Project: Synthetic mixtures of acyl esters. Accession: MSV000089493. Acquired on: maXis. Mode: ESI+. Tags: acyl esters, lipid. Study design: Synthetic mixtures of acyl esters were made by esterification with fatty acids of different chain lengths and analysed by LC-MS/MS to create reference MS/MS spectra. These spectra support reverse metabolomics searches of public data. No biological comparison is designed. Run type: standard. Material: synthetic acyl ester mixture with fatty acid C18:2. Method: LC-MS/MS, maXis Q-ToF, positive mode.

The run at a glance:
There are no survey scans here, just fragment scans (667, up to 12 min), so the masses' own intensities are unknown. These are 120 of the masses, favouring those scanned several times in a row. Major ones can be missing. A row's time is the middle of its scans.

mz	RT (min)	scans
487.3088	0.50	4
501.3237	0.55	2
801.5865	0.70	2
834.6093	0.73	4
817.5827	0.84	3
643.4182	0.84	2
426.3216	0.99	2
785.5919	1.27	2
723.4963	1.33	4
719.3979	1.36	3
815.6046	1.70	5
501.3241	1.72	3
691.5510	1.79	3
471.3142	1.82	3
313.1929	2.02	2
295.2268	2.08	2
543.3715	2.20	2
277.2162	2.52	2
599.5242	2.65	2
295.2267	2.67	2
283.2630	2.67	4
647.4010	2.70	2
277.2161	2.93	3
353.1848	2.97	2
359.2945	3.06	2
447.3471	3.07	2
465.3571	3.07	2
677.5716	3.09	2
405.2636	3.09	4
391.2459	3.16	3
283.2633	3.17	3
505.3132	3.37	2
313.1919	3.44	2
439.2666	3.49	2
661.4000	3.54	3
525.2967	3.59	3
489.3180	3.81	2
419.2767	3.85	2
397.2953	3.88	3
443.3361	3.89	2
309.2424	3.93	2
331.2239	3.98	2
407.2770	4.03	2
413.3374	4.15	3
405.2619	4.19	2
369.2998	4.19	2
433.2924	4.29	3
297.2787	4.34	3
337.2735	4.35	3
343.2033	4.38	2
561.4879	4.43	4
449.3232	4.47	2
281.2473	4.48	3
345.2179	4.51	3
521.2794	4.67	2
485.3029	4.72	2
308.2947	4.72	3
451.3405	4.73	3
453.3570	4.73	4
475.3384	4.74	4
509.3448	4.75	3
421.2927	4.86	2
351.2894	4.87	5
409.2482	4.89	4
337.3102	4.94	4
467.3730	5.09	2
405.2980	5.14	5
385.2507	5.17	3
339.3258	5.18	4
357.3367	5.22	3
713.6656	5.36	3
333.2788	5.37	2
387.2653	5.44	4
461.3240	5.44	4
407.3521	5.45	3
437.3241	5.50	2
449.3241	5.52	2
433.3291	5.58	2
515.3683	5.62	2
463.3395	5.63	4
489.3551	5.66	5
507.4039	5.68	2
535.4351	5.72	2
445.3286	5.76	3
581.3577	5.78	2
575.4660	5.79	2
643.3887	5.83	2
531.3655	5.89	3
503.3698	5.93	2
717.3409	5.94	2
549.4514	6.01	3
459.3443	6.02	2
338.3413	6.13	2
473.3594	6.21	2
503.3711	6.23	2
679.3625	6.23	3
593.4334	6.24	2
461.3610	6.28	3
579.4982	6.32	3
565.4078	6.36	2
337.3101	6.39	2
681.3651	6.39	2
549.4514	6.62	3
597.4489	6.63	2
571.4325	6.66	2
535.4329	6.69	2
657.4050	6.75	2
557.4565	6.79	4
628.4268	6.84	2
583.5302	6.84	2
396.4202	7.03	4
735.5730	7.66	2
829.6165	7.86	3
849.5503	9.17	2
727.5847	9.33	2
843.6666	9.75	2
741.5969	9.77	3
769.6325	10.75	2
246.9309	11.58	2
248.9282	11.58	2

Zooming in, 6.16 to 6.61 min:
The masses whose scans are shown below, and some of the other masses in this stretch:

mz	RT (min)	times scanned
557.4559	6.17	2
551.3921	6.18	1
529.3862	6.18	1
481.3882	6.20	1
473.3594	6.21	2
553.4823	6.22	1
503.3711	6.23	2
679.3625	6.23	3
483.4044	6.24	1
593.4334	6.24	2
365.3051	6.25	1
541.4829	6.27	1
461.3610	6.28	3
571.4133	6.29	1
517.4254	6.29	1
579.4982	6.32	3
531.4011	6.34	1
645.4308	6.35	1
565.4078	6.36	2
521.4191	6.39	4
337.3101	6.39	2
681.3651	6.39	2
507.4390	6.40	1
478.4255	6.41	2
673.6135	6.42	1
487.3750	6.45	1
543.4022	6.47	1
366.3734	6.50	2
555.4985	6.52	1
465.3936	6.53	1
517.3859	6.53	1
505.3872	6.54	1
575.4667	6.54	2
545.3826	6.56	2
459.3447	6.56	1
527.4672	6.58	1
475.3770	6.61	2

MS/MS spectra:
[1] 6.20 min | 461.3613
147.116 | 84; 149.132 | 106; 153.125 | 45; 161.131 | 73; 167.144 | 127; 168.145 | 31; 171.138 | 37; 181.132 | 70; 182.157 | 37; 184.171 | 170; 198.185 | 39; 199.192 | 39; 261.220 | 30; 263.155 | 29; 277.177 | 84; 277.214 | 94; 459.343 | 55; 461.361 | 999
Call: Tentative composition C29H49O4+. A better scan would help confirm this.

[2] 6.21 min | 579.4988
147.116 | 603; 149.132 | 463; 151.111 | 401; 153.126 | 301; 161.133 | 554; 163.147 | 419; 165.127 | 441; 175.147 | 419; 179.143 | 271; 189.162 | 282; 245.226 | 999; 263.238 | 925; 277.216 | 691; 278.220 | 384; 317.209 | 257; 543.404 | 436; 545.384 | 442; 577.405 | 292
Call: Tentatively CCCCCCC(O)CC=CCCCCCCCC(=O)OC(CC=CCCCCCCCC(=O)O)CCCCCC or a related isomer (C36H66O5, [M+H]+). Estimated probability 0.52. Likely class: Fatty Acyls.
Ranked candidates for C36H66O5 [M+H]+: CCCCCCC(O)CC=CCCCCCCCC(=O)OC(CC=CCCCCCCCC(=O)O)CCCCCC, p=0.10; CCCCCCC(CC=CCCCCCCCC(=O)O)OC(CC=CCCCCCCCC(=O)O)CCCCCC, p=0.07; CCCCCC=CCC(CCCCCCCCC(=O)O)OC(CC=CCCCCC)CCCCCCCCC(=O)O, p=0.05; 10-[(Z)-10-hydroxyoctadec-12-enoyl]oxyoctadec-12-enoic acid, CCCCCC=CCC(O)CCCCCCCCC(=O)OC(CC=CCCCCC)CCCCCCCCC(=O)O, p=0.04; CCCCCC=CCCC(CCCCCCCC(=O)O)OC(CCC=CCCCCC)CCCCCCCC(=O)O, p=0.03; something else, p=0.71
Annotated peaks: 179.143 = C12H19O+; 245.226 = C18H29+; 263.238 = C18H31O+; 317.209 = C20H29O3+

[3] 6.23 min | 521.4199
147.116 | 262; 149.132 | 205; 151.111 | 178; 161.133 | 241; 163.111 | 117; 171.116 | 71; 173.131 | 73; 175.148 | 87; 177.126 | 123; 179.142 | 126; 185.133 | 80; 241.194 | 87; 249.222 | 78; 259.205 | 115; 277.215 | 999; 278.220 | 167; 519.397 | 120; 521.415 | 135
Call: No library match. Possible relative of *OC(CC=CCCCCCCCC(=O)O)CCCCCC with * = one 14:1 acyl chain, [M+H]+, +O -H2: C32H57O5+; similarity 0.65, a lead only. No formula scored well. Low-mass fragments fit 171.116 C13H15+.

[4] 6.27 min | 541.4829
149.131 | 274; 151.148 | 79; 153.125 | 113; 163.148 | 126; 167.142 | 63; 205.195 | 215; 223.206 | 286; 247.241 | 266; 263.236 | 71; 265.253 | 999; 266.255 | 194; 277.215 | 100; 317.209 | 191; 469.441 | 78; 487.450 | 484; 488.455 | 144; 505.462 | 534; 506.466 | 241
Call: Ion C33H65O5+, likely [M+H]+ of C33H64O5; structure open. Estimated probability 0.98.
Annotated peaks: 151.148 = C11H19+; 205.195 = C15H25+; 247.241 = C18H31+; 263.236 = C18H31O+; 265.253 = C18H33O+; 469.441 = C33H57O+; 487.450 = C33H59O2+ (3 H2O lost); 505.462 = C33H61O3+ (2 H2O lost)

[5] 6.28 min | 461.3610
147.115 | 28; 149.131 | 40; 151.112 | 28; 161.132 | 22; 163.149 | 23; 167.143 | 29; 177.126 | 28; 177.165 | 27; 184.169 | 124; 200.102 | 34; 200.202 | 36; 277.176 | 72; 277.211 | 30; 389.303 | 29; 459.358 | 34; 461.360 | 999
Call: Tentative composition C29H49O4+. A better scan would help confirm this.

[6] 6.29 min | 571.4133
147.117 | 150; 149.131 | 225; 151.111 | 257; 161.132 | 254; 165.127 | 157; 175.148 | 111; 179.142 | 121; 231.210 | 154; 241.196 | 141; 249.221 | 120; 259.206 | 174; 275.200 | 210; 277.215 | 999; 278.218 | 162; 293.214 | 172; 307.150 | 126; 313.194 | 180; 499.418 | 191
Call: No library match. No formula scored well.

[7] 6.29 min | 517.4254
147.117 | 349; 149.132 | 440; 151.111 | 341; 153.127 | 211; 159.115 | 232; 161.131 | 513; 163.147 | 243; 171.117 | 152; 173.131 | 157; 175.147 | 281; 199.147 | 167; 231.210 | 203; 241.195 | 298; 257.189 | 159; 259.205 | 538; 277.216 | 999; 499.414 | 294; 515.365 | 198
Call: Composition C33H57O4+; not identified further. Estimated probability 0.98.
Annotated peaks: 171.117 = C13H15+; 231.210 = C17H27+; 241.195 = C18H25+; 257.189 = C18H25O+; 259.205 = C18H27O+; 499.414 = C33H55O3+ (H2O lost)

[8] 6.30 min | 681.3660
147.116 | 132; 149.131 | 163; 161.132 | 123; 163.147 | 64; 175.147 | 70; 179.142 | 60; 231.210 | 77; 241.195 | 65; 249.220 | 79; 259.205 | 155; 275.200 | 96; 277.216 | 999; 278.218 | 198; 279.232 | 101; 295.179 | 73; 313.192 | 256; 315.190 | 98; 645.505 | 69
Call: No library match. No formula scored well.

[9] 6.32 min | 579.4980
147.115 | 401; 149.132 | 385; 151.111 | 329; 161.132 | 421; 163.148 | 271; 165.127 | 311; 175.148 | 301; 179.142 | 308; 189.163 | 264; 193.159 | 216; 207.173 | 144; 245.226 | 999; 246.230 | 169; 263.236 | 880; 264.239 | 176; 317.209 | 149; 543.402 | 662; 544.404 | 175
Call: Tentatively CCCCCCC(O)CC=CCCCCCCCC(=O)OC(CC=CCCCCCCCC(=O)O)CCCCCC or a related isomer (C36H66O5, [M+H]+). Estimated probability 0.52.
Ranked candidates for C36H66O5 [M+H]+: CCCCCCC(O)CC=CCCCCCCCC(=O)OC(CC=CCCCCCCCC(=O)O)CCCCCC, p=0.10; CCCCCCC(CC=CCCCCCCCC(=O)O)OC(CC=CCCCCCCCC(=O)O)CCCCCC, p=0.07; CCCCCC=CCC(CCCCCCCCC(=O)O)OC(CC=CCCCCC)CCCCCCCCC(=O)O, p=0.05; 10-[(Z)-10-hydroxyoctadec-12-enoyl]oxyoctadec-12-enoic acid, CCCCCC=CCC(O)CCCCCCCCC(=O)OC(CC=CCCCCC)CCCCCCCCC(=O)O, p=0.04; CCCCCC=CCCC(CCCCCCCC(=O)O)OC(CCC=CCCCCC)CCCCCCCC(=O)O, p=0.03; something else, p=0.71
Annotated peaks: 179.142 = C12H19O+; 189.163 = C14H21+; 193.159 = C13H21O+; 207.173 = C14H23O+; 245.226 = C18H29+; 263.236 = C18H31O+

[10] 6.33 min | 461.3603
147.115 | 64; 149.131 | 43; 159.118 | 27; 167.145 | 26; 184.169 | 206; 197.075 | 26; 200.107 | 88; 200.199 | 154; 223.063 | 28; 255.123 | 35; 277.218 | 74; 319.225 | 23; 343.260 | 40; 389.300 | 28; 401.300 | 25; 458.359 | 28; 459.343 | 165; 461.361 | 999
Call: Tentative composition C29H49O4+. A better scan would help confirm this.

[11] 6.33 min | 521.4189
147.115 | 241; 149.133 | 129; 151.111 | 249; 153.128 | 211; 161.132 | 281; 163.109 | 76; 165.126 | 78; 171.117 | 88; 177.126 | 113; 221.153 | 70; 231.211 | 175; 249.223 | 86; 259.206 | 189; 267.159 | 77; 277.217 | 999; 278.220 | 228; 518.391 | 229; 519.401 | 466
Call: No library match. No formula scored well. Low-mass fragments fit 171.117 C13H15+.

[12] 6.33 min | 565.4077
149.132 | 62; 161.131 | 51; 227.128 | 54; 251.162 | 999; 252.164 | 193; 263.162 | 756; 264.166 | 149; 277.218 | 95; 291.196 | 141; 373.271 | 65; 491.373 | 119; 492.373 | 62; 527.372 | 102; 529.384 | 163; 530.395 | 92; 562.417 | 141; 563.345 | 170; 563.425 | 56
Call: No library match. No formula scored well. Mass differences fit 2 H2O to 529.384.

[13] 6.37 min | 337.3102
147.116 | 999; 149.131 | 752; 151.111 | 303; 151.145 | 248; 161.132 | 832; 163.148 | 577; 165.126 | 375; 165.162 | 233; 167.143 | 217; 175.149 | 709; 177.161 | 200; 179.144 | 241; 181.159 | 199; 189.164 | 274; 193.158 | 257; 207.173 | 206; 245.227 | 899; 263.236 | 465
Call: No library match. Formula candidates: C22H41O2+ 0.48. Low-mass fragments fit 167.143 C11H19O+.

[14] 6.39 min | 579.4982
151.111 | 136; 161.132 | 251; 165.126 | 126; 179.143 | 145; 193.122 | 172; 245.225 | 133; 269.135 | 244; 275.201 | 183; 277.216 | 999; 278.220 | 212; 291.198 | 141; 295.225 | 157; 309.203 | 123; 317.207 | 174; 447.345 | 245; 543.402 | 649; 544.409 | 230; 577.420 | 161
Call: Tentative composition C36H67O5+.

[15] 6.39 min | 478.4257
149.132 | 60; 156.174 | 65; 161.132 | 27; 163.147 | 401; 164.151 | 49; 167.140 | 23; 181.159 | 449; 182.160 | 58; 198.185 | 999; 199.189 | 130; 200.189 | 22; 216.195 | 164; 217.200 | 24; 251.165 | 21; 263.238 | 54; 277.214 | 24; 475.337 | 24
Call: Ion C30H56NO3+, likely [M+H]+ of C30H55NO3; structure open. Estimated probability 0.86. Likely class: Fatty Acyls.
Annotated peaks: 156.174 = C10H22N+; 181.159 = C12H21O+; 198.185 = C12H24NO+; 216.195 = C12H26NO2+

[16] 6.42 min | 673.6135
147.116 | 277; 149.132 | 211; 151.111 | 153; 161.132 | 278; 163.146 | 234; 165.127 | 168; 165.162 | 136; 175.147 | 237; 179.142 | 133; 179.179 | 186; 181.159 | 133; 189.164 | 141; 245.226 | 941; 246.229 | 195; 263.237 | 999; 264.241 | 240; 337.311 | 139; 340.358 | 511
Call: Tentative composition C44H81O4+. Estimated probability 0.87.
Annotated peaks: 179.142 = C12H19O+; 179.179 = C13H23+; 181.159 = C12H21O+; 189.164 = C14H21+; 245.226 = C18H29+; 263.237 = C18H31O+

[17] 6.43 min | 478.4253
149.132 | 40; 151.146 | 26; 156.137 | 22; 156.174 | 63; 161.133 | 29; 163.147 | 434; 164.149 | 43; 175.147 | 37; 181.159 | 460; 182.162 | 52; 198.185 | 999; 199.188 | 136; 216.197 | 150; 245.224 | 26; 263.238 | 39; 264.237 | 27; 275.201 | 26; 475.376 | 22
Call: Ion C30H56NO3+, likely [M+H]+ of C30H55NO3; structure open. Estimated probability 0.86.
Annotated peaks: 156.174 = C10H22N+; 181.159 = C12H21O+; 198.185 = C12H24NO+

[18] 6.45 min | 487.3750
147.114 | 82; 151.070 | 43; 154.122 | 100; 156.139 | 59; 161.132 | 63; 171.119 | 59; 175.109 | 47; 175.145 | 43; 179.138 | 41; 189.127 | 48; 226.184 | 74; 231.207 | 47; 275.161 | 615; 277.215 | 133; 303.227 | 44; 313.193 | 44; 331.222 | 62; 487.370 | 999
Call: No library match. No formula scored well. Low-mass fragments fit 154.122 C9H16NO+.

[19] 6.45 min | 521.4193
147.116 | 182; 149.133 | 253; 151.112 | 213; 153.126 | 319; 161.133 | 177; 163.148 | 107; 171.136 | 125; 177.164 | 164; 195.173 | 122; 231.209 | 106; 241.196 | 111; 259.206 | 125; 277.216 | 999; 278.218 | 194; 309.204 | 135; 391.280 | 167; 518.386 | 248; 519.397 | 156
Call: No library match. No formula scored well.

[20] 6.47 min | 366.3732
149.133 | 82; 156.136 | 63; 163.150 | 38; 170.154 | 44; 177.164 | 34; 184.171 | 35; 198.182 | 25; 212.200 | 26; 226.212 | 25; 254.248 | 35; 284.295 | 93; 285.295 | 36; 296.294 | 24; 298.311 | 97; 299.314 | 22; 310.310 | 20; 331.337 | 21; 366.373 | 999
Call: Ion C24H48NO+, likely [M+H]+ of C24H47NO; structure open. Estimated probability 0.93. Likely class: Fatty Acyls.
Annotated peaks: 170.154 = C10H20NO+ (C14H28 lost); 177.164 = C13H21+; 212.200 = C13H26NO+ (C11H22 lost); 254.248 = C16H32NO+ (C8H16 lost); 284.295 = C18H38NO+ (C6H10 lost); 296.294 = C19H38NO+ (C5H10 lost); 298.311 = C19H40NO+ (C5H8 lost); 310.310 = C20H40NO+ (C4H8 lost); 366.373 = C24H48NO+ precursor

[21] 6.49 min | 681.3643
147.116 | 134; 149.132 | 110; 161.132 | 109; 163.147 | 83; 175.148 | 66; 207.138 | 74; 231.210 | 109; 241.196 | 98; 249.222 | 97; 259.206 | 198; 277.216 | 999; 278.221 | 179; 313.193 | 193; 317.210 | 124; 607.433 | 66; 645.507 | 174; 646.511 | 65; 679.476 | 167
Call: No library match. No formula scored well.

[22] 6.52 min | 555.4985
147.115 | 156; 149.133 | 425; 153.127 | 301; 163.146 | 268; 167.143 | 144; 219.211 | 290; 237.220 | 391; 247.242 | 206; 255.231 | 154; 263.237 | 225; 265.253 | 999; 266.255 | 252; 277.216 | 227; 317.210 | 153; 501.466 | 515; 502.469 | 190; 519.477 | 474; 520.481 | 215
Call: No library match. Formula candidates: C34H67O5+ 0.73. Top candidate: [M+H]+ of C34H66O5. If C34H67O5+: fragments: 519.477 C34H63O3+, 501.466 C34H61O2+, 265.253 C18H33O+, 263.237 C18H31O+, 255.231 C16H31O2+, 247.242 C18H31+, 237.220 C16H29O+, 219.211 C16H27+, 167.143 C11H19O+. Mass differences fit 2 H2O to 519.477, 3 H2O to 501.466.

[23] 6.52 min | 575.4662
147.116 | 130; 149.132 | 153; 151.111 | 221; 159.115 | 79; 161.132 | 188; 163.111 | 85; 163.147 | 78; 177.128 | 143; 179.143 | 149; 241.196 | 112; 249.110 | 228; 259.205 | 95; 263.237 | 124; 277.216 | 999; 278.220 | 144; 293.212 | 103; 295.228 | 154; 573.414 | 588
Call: Tentative composition C36H63O5+. Estimated probability 0.52.
Annotated peaks: 177.128 = C12H17O+; 179.143 = C12H19O+; 241.196 = C18H25+; 259.205 = C18H27O+; 263.237 = C18H31O+; 293.212 = C18H29O3+

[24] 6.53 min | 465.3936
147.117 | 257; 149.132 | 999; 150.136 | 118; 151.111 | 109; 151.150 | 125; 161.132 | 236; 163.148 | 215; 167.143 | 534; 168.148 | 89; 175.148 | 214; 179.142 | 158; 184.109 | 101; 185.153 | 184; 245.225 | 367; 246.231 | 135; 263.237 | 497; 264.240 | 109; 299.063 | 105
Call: Ion C29H53O4+, likely [M+H]+ of C29H52O4; structure open. Estimated probability 0.96.
Ranked candidates for C29H52O4 [M+H]+: C=CCCCCCCCCC(=O)OC(CC=CCCCCCCCC(=O)O)CCCCCC, p=0.17; 7-[(9Z,12Z)-octadeca-9,12-dienoyl]oxyundecanoic acid, CCCCCC=CCC=CCCCCCCCC(=O)OC(CCCC)CCCCCC(=O)O, p=0.06; 3-[(9Z,12Z)-octadeca-9,12-dienoyl]oxyundecanoic acid, CCCCCC=CCC=CCCCCCCCC(=O)OC(CCCCCCCC)CC(=O)O, p=0.04; 3-hydroxy nonanoic acid-C20:2, CCCCCC=CCC=CCCCCCCCCCC(=O)OC(CCCCCC)CC(=O)O, p=0.03; something else, p=0.70
Annotated peaks: 167.143 = C11H19O+; 179.142 = C12H19O+; 185.153 = C11H21O2+; 245.225 = C18H29+; 263.237 = C18H31O+

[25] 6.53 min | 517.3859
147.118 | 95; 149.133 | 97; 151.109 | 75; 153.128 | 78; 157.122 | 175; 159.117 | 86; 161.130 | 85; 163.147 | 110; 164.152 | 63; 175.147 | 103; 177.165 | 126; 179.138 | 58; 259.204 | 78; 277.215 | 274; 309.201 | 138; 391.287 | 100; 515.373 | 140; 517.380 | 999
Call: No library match. No formula scored well.

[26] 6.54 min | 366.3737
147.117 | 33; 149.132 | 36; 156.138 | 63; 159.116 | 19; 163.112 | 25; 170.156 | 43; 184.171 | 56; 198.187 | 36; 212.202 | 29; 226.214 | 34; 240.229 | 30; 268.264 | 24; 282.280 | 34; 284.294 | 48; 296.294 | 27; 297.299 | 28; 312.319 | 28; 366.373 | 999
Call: Ion C24H48NO+, likely [M+H]+ of C24H47NO; structure open.

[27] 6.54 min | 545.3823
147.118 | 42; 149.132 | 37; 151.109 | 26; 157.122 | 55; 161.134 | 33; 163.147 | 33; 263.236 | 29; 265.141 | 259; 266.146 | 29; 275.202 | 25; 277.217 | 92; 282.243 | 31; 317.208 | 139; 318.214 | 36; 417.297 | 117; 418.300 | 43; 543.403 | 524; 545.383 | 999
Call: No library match. No formula scored well. Low-mass fragments fit 157.122 C9H17O2+.

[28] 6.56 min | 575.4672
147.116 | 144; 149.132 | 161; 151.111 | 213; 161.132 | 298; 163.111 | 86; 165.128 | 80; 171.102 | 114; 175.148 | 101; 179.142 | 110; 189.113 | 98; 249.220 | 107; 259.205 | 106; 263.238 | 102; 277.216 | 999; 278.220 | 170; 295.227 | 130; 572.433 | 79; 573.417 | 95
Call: Tentative composition C36H63O5+. Estimated probability 0.52.
Annotated peaks: 179.142 = C12H19O+; 189.113 = C9H17O4+; 249.220 = C17H29O+; 259.205 = C18H27O+; 263.238 = C18H31O+; 295.227 = C18H31O3+

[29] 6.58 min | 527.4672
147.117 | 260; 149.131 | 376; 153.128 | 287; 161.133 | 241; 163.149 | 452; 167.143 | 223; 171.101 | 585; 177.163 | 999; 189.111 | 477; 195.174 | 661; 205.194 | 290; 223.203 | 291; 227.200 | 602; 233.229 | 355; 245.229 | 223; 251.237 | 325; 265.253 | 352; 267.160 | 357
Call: Tentative composition C32H63O5+. Estimated probability 0.87.
Annotated peaks: 167.143 = C11H19O+; 171.101 = C9H15O3+; 177.163 = C13H21+; 189.111 = C9H17O4+; 195.174 = C13H23O+; 205.194 = C15H25+; 227.200 = C14H27O2+; 251.237 = C17H31O+

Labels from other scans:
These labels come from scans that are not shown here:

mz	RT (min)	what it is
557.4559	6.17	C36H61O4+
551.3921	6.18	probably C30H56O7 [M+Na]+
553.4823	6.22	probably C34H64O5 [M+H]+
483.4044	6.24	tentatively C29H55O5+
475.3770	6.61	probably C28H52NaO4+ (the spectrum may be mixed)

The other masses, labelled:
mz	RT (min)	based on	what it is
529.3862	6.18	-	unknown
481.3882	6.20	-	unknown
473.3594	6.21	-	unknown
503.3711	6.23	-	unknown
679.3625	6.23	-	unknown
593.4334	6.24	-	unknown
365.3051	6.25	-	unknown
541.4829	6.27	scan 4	probably C33H64O5 [M+H]+
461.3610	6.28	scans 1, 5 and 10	tentatively C29H49O4+
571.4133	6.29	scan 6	unknown
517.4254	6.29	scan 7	C33H57O4+
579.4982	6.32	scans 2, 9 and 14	tentatively CCCCCCC(O)CC=CCCCCCCCC(=O)OC(CC=CCCCCCCCC(=O)O)CCCCCC or an isomer, C36H66O5 [M+H]+
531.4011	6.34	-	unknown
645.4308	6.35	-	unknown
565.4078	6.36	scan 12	unknown
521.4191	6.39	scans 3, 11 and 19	unknown
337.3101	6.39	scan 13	unknown
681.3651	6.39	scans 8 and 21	unknown
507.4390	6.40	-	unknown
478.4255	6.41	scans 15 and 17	probably C30H55NO3 [M+H]+
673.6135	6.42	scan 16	tentatively C44H81O4+
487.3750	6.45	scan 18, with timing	probably [M+Na]+ of the molecule that gives 465.3936 (C29H52O4)
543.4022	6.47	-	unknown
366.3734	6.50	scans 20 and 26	probably C24H47NO [M+H]+
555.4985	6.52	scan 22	unknown
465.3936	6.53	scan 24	probably C29H52O4 [M+H]+
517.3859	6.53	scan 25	unknown
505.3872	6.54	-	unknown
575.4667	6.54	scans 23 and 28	tentatively C36H63O5+
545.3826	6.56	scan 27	unknown
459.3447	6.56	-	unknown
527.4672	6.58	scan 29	tentatively C32H63O5+

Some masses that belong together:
- At 6.53 min, 2 masses probably come from one molecule, C29H52O4: 465.3936 [M+H]+ and 487.3750 [M+Na]+.